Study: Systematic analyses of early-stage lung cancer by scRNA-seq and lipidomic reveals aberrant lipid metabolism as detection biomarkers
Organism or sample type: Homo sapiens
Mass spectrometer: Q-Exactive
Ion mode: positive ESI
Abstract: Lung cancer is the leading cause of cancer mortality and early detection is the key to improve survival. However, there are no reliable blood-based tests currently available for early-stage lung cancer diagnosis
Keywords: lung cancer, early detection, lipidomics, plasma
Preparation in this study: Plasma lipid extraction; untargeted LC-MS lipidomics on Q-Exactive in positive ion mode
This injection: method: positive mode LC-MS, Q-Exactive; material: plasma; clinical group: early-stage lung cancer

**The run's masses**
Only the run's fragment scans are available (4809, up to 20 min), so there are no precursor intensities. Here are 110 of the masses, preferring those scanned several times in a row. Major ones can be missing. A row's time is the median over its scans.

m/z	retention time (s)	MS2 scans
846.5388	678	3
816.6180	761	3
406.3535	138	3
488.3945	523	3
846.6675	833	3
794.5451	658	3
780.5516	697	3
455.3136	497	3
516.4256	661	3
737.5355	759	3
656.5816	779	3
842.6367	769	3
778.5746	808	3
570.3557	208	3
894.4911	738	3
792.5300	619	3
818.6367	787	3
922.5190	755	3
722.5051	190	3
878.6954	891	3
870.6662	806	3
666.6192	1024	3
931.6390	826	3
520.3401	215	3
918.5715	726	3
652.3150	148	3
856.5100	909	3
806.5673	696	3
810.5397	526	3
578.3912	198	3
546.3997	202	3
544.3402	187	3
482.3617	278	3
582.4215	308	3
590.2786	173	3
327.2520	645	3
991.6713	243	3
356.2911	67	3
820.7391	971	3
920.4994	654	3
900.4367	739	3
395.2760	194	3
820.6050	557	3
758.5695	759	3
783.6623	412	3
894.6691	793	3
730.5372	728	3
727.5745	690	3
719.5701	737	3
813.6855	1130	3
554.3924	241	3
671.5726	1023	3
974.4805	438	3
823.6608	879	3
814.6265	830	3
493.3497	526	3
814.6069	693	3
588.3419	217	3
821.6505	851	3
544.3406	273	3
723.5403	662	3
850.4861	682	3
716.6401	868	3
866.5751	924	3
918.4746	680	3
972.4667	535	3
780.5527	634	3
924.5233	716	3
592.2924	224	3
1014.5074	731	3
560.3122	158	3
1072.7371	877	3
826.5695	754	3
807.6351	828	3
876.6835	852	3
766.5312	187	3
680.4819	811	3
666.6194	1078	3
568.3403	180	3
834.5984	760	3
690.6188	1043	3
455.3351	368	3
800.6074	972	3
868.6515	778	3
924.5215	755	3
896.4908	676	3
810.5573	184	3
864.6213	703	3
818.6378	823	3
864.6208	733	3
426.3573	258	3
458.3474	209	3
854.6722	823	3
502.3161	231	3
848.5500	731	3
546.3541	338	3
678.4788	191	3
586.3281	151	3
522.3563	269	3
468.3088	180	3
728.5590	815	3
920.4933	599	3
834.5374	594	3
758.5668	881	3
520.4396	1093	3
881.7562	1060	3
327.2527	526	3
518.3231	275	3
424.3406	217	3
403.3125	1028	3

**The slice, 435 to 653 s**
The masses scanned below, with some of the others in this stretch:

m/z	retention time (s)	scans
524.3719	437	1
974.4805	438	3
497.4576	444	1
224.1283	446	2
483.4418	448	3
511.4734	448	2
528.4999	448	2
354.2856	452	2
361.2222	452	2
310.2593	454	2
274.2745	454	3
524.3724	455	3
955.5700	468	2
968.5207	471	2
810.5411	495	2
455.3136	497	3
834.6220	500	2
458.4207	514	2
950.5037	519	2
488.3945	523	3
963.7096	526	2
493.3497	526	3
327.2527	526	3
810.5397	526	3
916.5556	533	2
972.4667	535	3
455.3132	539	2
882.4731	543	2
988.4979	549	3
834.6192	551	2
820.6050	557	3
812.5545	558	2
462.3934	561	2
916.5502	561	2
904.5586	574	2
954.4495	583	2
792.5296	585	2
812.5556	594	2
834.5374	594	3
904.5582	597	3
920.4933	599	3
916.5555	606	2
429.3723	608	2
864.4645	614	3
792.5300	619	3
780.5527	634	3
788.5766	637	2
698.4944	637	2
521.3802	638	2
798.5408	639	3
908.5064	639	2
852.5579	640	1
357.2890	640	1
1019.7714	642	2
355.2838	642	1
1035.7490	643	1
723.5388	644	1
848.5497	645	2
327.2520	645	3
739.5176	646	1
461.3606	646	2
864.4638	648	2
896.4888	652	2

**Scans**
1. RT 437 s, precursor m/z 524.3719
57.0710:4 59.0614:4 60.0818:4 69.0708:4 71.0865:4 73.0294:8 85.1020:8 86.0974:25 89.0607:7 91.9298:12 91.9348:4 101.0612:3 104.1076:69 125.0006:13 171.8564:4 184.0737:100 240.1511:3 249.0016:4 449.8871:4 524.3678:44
Lipid: LPC 18:0 (C26H54NO7P, [M+H]+).
Peaks:
57.0710 C4H9+
73.0294 C3H5O2+
85.1020 C6H13+
86.0974 C5H12N+
104.1076 C5H14NO+
125.0006 C2H6O4P+
184.0737 C5H15NO4P+
524.3678 C26H55NO7P+ precursor

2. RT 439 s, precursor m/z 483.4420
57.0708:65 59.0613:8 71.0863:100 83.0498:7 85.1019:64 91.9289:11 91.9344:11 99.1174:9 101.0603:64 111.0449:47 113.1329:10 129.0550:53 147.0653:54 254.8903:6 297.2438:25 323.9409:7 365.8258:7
C30H59O4+; most likely C30H58O4 as [M+H]+. No structure assigned. (p = 0.98).
Structure candidates for C30H58O4 [M+H]+, most likely first:
bis(10-methylundecyl) hexanedioate, CC(C)CCCCCCCCCOC(=O)CCCCC(=O)OCCCCCCCCCC(C)C, p=0.24
didodecyl hexanedioate, CCCCCCCCCCCCOC(=O)CCCCC(=O)OCCCCCCCCCCCC, p=0.09
bis(2-ethyldecyl) hexanedioate, CCCCCCCCC(CC)COC(=O)CCCCC(=O)OCC(CC)CCCCCCCC, p=0.05
bis(2-butyloctyl) hexanedioate, CCCCCCC(CCCC)COC(=O)CCCCC(=O)OCC(CCCC)CCCCCC, p=0.04
other, p=0.58
Peaks:
57.0708 C4H9+
71.0863 C5H11+
83.0498 C5H7O+
85.1019 C6H13+
99.1174 C7H15+
101.0603 C5H9O2+
111.0449 C6H7O2+
113.1329 C8H17+
129.0550 C6H9O3+
147.0653 C6H11O4+
297.2438 C18H33O3+

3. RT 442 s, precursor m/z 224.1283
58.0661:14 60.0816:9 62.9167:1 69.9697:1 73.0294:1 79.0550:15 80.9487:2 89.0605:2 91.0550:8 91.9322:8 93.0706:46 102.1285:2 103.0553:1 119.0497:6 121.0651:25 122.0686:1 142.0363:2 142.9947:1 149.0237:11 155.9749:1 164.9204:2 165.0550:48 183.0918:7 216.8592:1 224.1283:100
The ion is C12H18NO3+. (p = 1.00).
Structure candidates for C12H18NO3 [M]+, most likely first:
tyrosine betaine, C[N+](C)(C)C(Cc1ccc(O)cc1)C(=O)O, p=0.10
C[N+](C)(C)CC(OC(=O)O)c1ccccc1 (in silico), p=0.05
other, p=0.85
Peaks:
58.0661 C3H8N+
60.0816 C3H10N+
79.0550 C6H7+
91.0550 C7H7+
93.0706 C7H9+
119.0497 C8H7O+
121.0651 C8H9O+
165.0550 C9H9O3+ (C3H9N lost)
224.1283 C12H18NO3+ precursor

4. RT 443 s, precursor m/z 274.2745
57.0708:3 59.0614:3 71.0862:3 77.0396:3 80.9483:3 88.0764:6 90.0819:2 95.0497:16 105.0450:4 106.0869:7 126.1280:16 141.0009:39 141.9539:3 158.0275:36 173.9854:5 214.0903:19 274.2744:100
The ion is C16H36NO2+.

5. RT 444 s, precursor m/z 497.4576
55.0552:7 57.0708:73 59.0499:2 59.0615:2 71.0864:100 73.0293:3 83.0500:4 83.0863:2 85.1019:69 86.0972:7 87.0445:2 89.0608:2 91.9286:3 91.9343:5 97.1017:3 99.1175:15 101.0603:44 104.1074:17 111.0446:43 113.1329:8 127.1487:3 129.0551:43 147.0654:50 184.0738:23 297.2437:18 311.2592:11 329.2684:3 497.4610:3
The ion is C31H61O4+. (p = 0.99).
Peaks:
55.0552 C4H7+
57.0708 C4H9+
71.0864 C5H11+
83.0500 C5H7O+
85.1019 C6H13+
99.1175 C7H15+
101.0603 C5H9O2+
111.0446 C6H7O2+
113.1329 C8H17+
129.0551 C6H9O3+
147.0654 C6H11O4+
297.2437 C18H33O3+
311.2592 C19H35O3+
497.4610 C31H61O4+ precursor

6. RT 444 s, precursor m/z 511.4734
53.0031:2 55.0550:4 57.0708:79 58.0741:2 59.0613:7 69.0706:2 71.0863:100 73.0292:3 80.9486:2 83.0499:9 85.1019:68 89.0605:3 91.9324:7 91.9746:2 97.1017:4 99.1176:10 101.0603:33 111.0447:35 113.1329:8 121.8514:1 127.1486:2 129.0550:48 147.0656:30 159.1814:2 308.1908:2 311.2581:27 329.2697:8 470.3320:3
The ion is C32H63O4+. (p = 0.99). Class: Fatty Acyls.
Peaks:
57.0708 C4H9+
71.0863 C5H11+
83.0499 C5H7O+
85.1019 C6H13+
99.1176 C7H15+
101.0603 C5H9O2+
111.0447 C6H7O2+
113.1329 C8H17+
129.0550 C6H9O3+
147.0656 C6H11O4+
311.2581 C19H35O3+
329.2697 C19H37O4+

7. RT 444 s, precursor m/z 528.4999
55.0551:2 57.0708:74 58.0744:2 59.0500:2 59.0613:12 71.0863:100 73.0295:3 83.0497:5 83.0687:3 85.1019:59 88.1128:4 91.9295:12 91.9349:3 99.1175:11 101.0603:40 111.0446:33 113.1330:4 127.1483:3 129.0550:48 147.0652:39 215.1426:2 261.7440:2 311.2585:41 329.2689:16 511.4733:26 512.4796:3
C32H66NO4+; most likely C32H62O4 as [M+NH4]+. No structure assigned. (p = 0.99).
Structure candidates for C32H62O4 [M+NH4]+, most likely first:
bis(11-methyldodecyl) hexanedioate, CC(C)CCCCCCCCCCOC(=O)CCCCC(=O)OCCCCCCCCCCC(C)C, p=0.23
ditridecyl hexanedioate, CCCCCCCCCCCCCOC(=O)CCCCC(=O)OCCCCCCCCCCCCC, p=0.06
bis(3-butylnonyl) hexanedioate, CCCCCCC(CCCC)CCOC(=O)CCCCC(=O)OCCC(CCCC)CCCCCC, p=0.05
other, p=0.66
Peaks:
57.0708 C4H9+
71.0863 C5H11+
83.0497 C5H7O+
85.1019 C6H13+
99.1175 C7H15+
101.0603 C5H9O2+
111.0446 C6H7O2+
113.1330 C8H17+
129.0550 C6H9O3+
147.0652 C6H11O4+
329.2689 C19H37O4+
511.4733 C32H63O4+ (NH3 lost)

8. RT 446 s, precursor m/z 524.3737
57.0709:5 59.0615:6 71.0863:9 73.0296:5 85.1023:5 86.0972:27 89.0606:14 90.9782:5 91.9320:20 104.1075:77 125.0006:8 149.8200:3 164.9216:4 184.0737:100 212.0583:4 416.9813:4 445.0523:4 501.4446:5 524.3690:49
Fragments are those of a lysophosphatidylcholine. Mass fits LPC 18:0, C26H54NO7P, as [M+H]+.
Peaks:
57.0709 C4H9+
71.0863 C5H11+
73.0296 C3H5O2+
85.1023 C6H13+
86.0972 C5H12N+
104.1075 C5H14NO+
125.0006 C2H6O4P+
184.0737 C5H15NO4P+
524.3690 C26H55NO7P+ precursor

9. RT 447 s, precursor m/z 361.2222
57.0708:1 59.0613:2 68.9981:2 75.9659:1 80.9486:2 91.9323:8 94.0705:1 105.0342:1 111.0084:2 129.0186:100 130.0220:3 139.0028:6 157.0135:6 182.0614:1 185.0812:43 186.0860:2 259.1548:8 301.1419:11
Level 2: Tributyl citrate | C18H32O7 | [M+H]+ | CCCCOC(=O)CC(O)(CC(=O)OCCCC)C(=O)OCCCC.
Peaks:
57.0708 C4H9+ (piece *CCCC)
68.9981 C3HO2+
111.0084 C5H3O3+
129.0186 C5H5O4+
157.0135 C6H5O5+
185.0812 C9H13O4+

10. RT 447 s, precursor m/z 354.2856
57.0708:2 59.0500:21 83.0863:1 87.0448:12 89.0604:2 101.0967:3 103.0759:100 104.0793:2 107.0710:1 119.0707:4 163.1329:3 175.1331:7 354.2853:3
C17H40NO6+; most likely C17H36O6 as [M+NH4]+. No structure assigned. (p = 0.95). Class: Organooxygen compounds.
Structure candidates for C17H36O6 [M+NH4]+, most likely first:
CCCCOCCOCCOCOCCOCCOCCCC, p=0.42
other, p=0.58
Peaks:
59.0500 C3H7O+
87.0448 C4H7O2+
103.0759 C5H11O2+
175.1331 C9H19O3+
354.2853 C17H40NO6+ precursor

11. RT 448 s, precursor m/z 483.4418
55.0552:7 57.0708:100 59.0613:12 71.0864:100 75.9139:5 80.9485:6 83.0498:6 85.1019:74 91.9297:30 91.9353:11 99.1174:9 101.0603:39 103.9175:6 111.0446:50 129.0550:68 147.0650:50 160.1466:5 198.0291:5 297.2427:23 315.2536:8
C30H59O4+; most likely C30H58O4 as [M+H]+. No structure assigned. (p = 0.98). Class: Fatty Acyls.
Structure candidates for C30H58O4 [M+H]+, most likely first:
bis(10-methylundecyl) hexanedioate, CC(C)CCCCCCCCCOC(=O)CCCCC(=O)OCCCCCCCCCC(C)C, p=0.24
didodecyl hexanedioate, CCCCCCCCCCCCOC(=O)CCCCC(=O)OCCCCCCCCCCCC, p=0.09
bis(2-ethyldecyl) hexanedioate, CCCCCCCCC(CC)COC(=O)CCCCC(=O)OCC(CC)CCCCCCCC, p=0.05
bis(2-butyloctyl) hexanedioate, CCCCCCC(CCCC)COC(=O)CCCCC(=O)OCC(CCCC)CCCCCC, p=0.04
other, p=0.58
Peaks:
55.0552 C4H7+
57.0708 C4H9+
71.0864 C5H11+
83.0498 C5H7O+
85.1019 C6H13+
99.1174 C7H15+
101.0603 C5H9O2+
111.0446 C6H7O2+
129.0550 C6H9O3+
147.0650 C6H11O4+
297.2427 C18H33O3+
315.2536 C18H35O4+

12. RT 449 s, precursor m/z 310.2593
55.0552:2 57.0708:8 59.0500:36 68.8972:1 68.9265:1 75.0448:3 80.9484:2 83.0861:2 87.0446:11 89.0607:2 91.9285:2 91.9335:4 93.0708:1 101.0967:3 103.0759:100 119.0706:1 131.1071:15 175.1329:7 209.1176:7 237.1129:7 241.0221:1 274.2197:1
C15H36NO5+; most likely C15H32O5 as [M+NH4]+. No structure assigned. (p = 0.97). Class: Organooxygen compounds.
Structure candidates for C15H32O5 [M+NH4]+, most likely first:
CCCCOCCOCCOCOCCOCCCC (in silico), p=0.19
other, p=0.81
Peaks:
57.0708 C4H9+
59.0500 C3H7O+
87.0446 C4H7O2+
103.0759 C5H11O2+
131.1071 C7H15O2+

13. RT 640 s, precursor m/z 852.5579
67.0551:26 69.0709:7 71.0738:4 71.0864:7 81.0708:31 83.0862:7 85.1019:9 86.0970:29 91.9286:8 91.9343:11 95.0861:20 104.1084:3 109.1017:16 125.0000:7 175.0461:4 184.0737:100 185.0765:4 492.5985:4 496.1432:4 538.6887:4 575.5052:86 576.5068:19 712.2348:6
The ion is C43H83NO13P+. (p = 0.97). Class: Glycerophospholipids. A better scan would help confirm this.
Peaks:
67.0551 C5H7+
69.0709 C5H9+
71.0864 C5H11+
81.0708 C6H9+
83.0862 C6H11+
85.1019 C6H13+
95.0861 C7H11+
109.1017 C8H13+
125.0000 C2H6O4P+
184.0737 C5H15NO4P+
575.5052 C37H67O4+

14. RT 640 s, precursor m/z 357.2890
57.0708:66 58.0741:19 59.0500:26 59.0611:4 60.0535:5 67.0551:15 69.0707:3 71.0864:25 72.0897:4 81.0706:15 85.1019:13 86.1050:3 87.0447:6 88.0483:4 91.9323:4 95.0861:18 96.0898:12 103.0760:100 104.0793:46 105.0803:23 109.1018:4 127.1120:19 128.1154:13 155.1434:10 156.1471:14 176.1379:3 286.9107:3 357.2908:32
Best ion formula, uncertain: C18H37N4O3+. This spectrum alone may not be enough to confirm it. (p = 0.54).
Peaks:
57.0708 C4H9+
59.0500 C3H7O+
67.0551 C5H7+
71.0864 C5H11+
81.0706 C6H9+
85.1019 C6H13+
87.0447 C4H7O2+
95.0861 C7H11+
103.0760 C5H11O2+
109.1018 C8H13+
127.1120 C8H15O+
155.1434 C10H19O+
357.2908 C18H37N4O3+ precursor

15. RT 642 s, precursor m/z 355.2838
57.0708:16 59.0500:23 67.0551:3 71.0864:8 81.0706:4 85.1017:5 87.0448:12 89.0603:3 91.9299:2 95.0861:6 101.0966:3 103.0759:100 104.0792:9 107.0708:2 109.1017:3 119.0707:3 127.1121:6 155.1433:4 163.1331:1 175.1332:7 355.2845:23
The ion is C21H39O4+. A better scan would help confirm this. (p = 0.95).
Peaks:
57.0708 C4H9+
59.0500 C3H7O+
71.0864 C5H11+
85.1017 C6H13+
87.0448 C4H7O2+
95.0861 C7H11+
103.0759 C5H11O2+
127.1121 C8H15O+
155.1433 C10H19O+
175.1332 C9H19O3+
355.2845 C21H39O4+ precursor

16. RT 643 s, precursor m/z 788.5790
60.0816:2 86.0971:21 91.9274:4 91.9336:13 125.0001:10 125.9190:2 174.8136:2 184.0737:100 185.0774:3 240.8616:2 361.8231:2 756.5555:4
Best ion formula, uncertain: C43H83NO9P+.
Peaks:
86.0971 C5H12N+
125.0001 C2H6O4P+
184.0737 C5H15NO4P+

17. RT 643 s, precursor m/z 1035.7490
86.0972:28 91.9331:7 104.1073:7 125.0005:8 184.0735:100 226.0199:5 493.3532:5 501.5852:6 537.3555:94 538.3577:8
Fragments with one fitting formula: 104.1073 C5H14NO+, 86.0972 C5H12N+. No confident formula. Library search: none.

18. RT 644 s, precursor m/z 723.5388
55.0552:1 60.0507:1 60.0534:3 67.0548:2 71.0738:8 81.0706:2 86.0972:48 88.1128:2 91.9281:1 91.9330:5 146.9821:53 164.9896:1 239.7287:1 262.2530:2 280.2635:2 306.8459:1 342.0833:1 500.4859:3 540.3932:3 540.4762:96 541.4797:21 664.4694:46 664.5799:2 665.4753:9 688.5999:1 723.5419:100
[M+Na]+ of SM 34:2;O2, C39H77N2O6P. (p = 0.96).
Peaks:
86.0972 C5H12N+
664.4694 C36H68NNaO6P+ (C3H9N lost)
723.5419 C39H77N2NaO6P+ precursor

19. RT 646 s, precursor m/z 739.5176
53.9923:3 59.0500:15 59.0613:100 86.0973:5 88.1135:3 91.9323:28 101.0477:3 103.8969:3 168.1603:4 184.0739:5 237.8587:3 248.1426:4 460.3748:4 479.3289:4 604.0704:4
Comes out with scan 18, and together they fit one molecule, C39H77N2O6P, as [M+Na]+ there and [M+K]+ here. Without that clue: Fragments with one fitting formula: 86.0973 C5H12N+, 59.0613 C2H7N2+, 59.0500 C3H7O+. No confident formula. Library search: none.

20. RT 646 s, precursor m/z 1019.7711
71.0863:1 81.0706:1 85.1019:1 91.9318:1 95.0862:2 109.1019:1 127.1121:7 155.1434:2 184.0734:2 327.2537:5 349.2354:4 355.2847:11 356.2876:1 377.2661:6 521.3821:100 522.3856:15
The ion is C58H108NaO12+. Much of the strong signal is not assigned to this ion.

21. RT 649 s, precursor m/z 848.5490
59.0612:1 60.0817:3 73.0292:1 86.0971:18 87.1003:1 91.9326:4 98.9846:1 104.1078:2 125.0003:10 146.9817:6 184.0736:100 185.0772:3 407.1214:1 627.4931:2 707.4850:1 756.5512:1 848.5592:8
Best ion formula, uncertain: C45H80NNaO10P+. This ion alone may not settle the call. (p = 0.72).
Peaks:
86.0971 C5H12N+
146.9817 C2H5NaO4P+

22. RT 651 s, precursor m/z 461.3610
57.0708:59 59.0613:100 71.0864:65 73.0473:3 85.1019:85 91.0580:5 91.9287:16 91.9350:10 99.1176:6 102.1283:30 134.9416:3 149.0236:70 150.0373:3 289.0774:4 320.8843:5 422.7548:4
The ion is C29H49O4+. A better scan would help confirm this. (p = 0.94).
Peaks:
57.0708 C4H9+
71.0864 C5H11+
85.1019 C6H13+
99.1176 C7H15+
149.0236 C8H5O3+

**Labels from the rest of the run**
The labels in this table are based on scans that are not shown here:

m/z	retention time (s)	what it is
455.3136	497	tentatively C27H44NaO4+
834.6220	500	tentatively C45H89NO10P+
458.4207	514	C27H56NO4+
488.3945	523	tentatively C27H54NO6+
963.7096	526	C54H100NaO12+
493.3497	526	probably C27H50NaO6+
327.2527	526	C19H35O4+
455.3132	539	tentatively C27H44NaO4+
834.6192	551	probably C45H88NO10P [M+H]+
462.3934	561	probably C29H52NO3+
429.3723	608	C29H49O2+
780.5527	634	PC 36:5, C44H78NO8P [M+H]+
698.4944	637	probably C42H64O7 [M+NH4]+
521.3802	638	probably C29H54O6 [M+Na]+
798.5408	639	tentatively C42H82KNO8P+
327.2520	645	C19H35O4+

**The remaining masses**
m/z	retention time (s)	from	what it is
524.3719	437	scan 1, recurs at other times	LPC 18:0, C26H54NO7P [M+H]+ (perhaps background, or a peak's tail)
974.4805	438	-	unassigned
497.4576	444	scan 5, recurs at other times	C31H61O4+ (perhaps background, or a peak's tail)
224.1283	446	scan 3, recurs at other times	C12H18NO3+ (perhaps background, or a peak's tail)
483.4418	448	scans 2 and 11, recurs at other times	probably C30H58O4 [M+H]+ (perhaps background, or a peak's tail)
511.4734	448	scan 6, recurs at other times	C32H63O4+ (perhaps background, or a peak's tail)
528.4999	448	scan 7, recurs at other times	probably C32H62O4 [M+NH4]+ (perhaps background, or a peak's tail)
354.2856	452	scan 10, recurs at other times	probably C17H36O6 [M+NH4]+ (perhaps background, or a peak's tail)
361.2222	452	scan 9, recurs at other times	putatively Tributyl citrate, C18H32O7 [M+H]+, usually a lab contaminant (perhaps background, or a peak's tail)
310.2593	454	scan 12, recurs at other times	probably C15H32O5 [M+NH4]+ (perhaps background, or a peak's tail)
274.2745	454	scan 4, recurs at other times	probably C16H36NO2+ (perhaps background, or a peak's tail)
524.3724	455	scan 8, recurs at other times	LPC 18:0, C26H54NO7P [M+H]+ (perhaps background, or a peak's tail)
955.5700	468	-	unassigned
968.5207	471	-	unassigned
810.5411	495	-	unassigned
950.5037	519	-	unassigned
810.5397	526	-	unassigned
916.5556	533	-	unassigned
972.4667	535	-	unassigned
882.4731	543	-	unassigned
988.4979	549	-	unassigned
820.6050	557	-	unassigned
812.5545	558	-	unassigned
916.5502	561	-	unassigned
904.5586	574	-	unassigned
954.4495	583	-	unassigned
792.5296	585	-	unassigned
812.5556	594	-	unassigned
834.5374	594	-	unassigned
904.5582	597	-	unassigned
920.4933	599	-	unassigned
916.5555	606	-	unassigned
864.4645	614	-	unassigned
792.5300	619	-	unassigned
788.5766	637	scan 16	tentatively C43H83NO9P+
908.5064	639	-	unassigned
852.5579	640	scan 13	probably C43H83NO13P+
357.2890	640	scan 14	tentatively C18H37N4O3+
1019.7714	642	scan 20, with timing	probably [2M+Na]+ of the molecule that gives 521.3802 (C29H54O6)
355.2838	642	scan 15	probably C21H39O4+
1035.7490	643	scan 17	unassigned
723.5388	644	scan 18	SM 34:2;O2, C39H77N2O6P [M+Na]+
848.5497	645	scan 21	tentatively C45H80NNaO10P+
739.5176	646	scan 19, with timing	probably [M+K]+ of the molecule that gives 723.5388 (SM 34:2;O2)
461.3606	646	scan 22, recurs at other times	probably C29H49O4+ (perhaps background, or a peak's tail)
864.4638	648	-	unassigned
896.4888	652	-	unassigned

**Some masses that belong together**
- At 638 s, 2 masses probably come from one molecule, C29H54O6: 521.3802 [M+Na]+ and 1019.7714 [2M+Na]+.
- At 644 s, 2 masses probably come from one molecule, SM 34:2;O2 (C39H77N2O6P): 723.5388 [M+Na]+ and 739.5176 [M+K]+.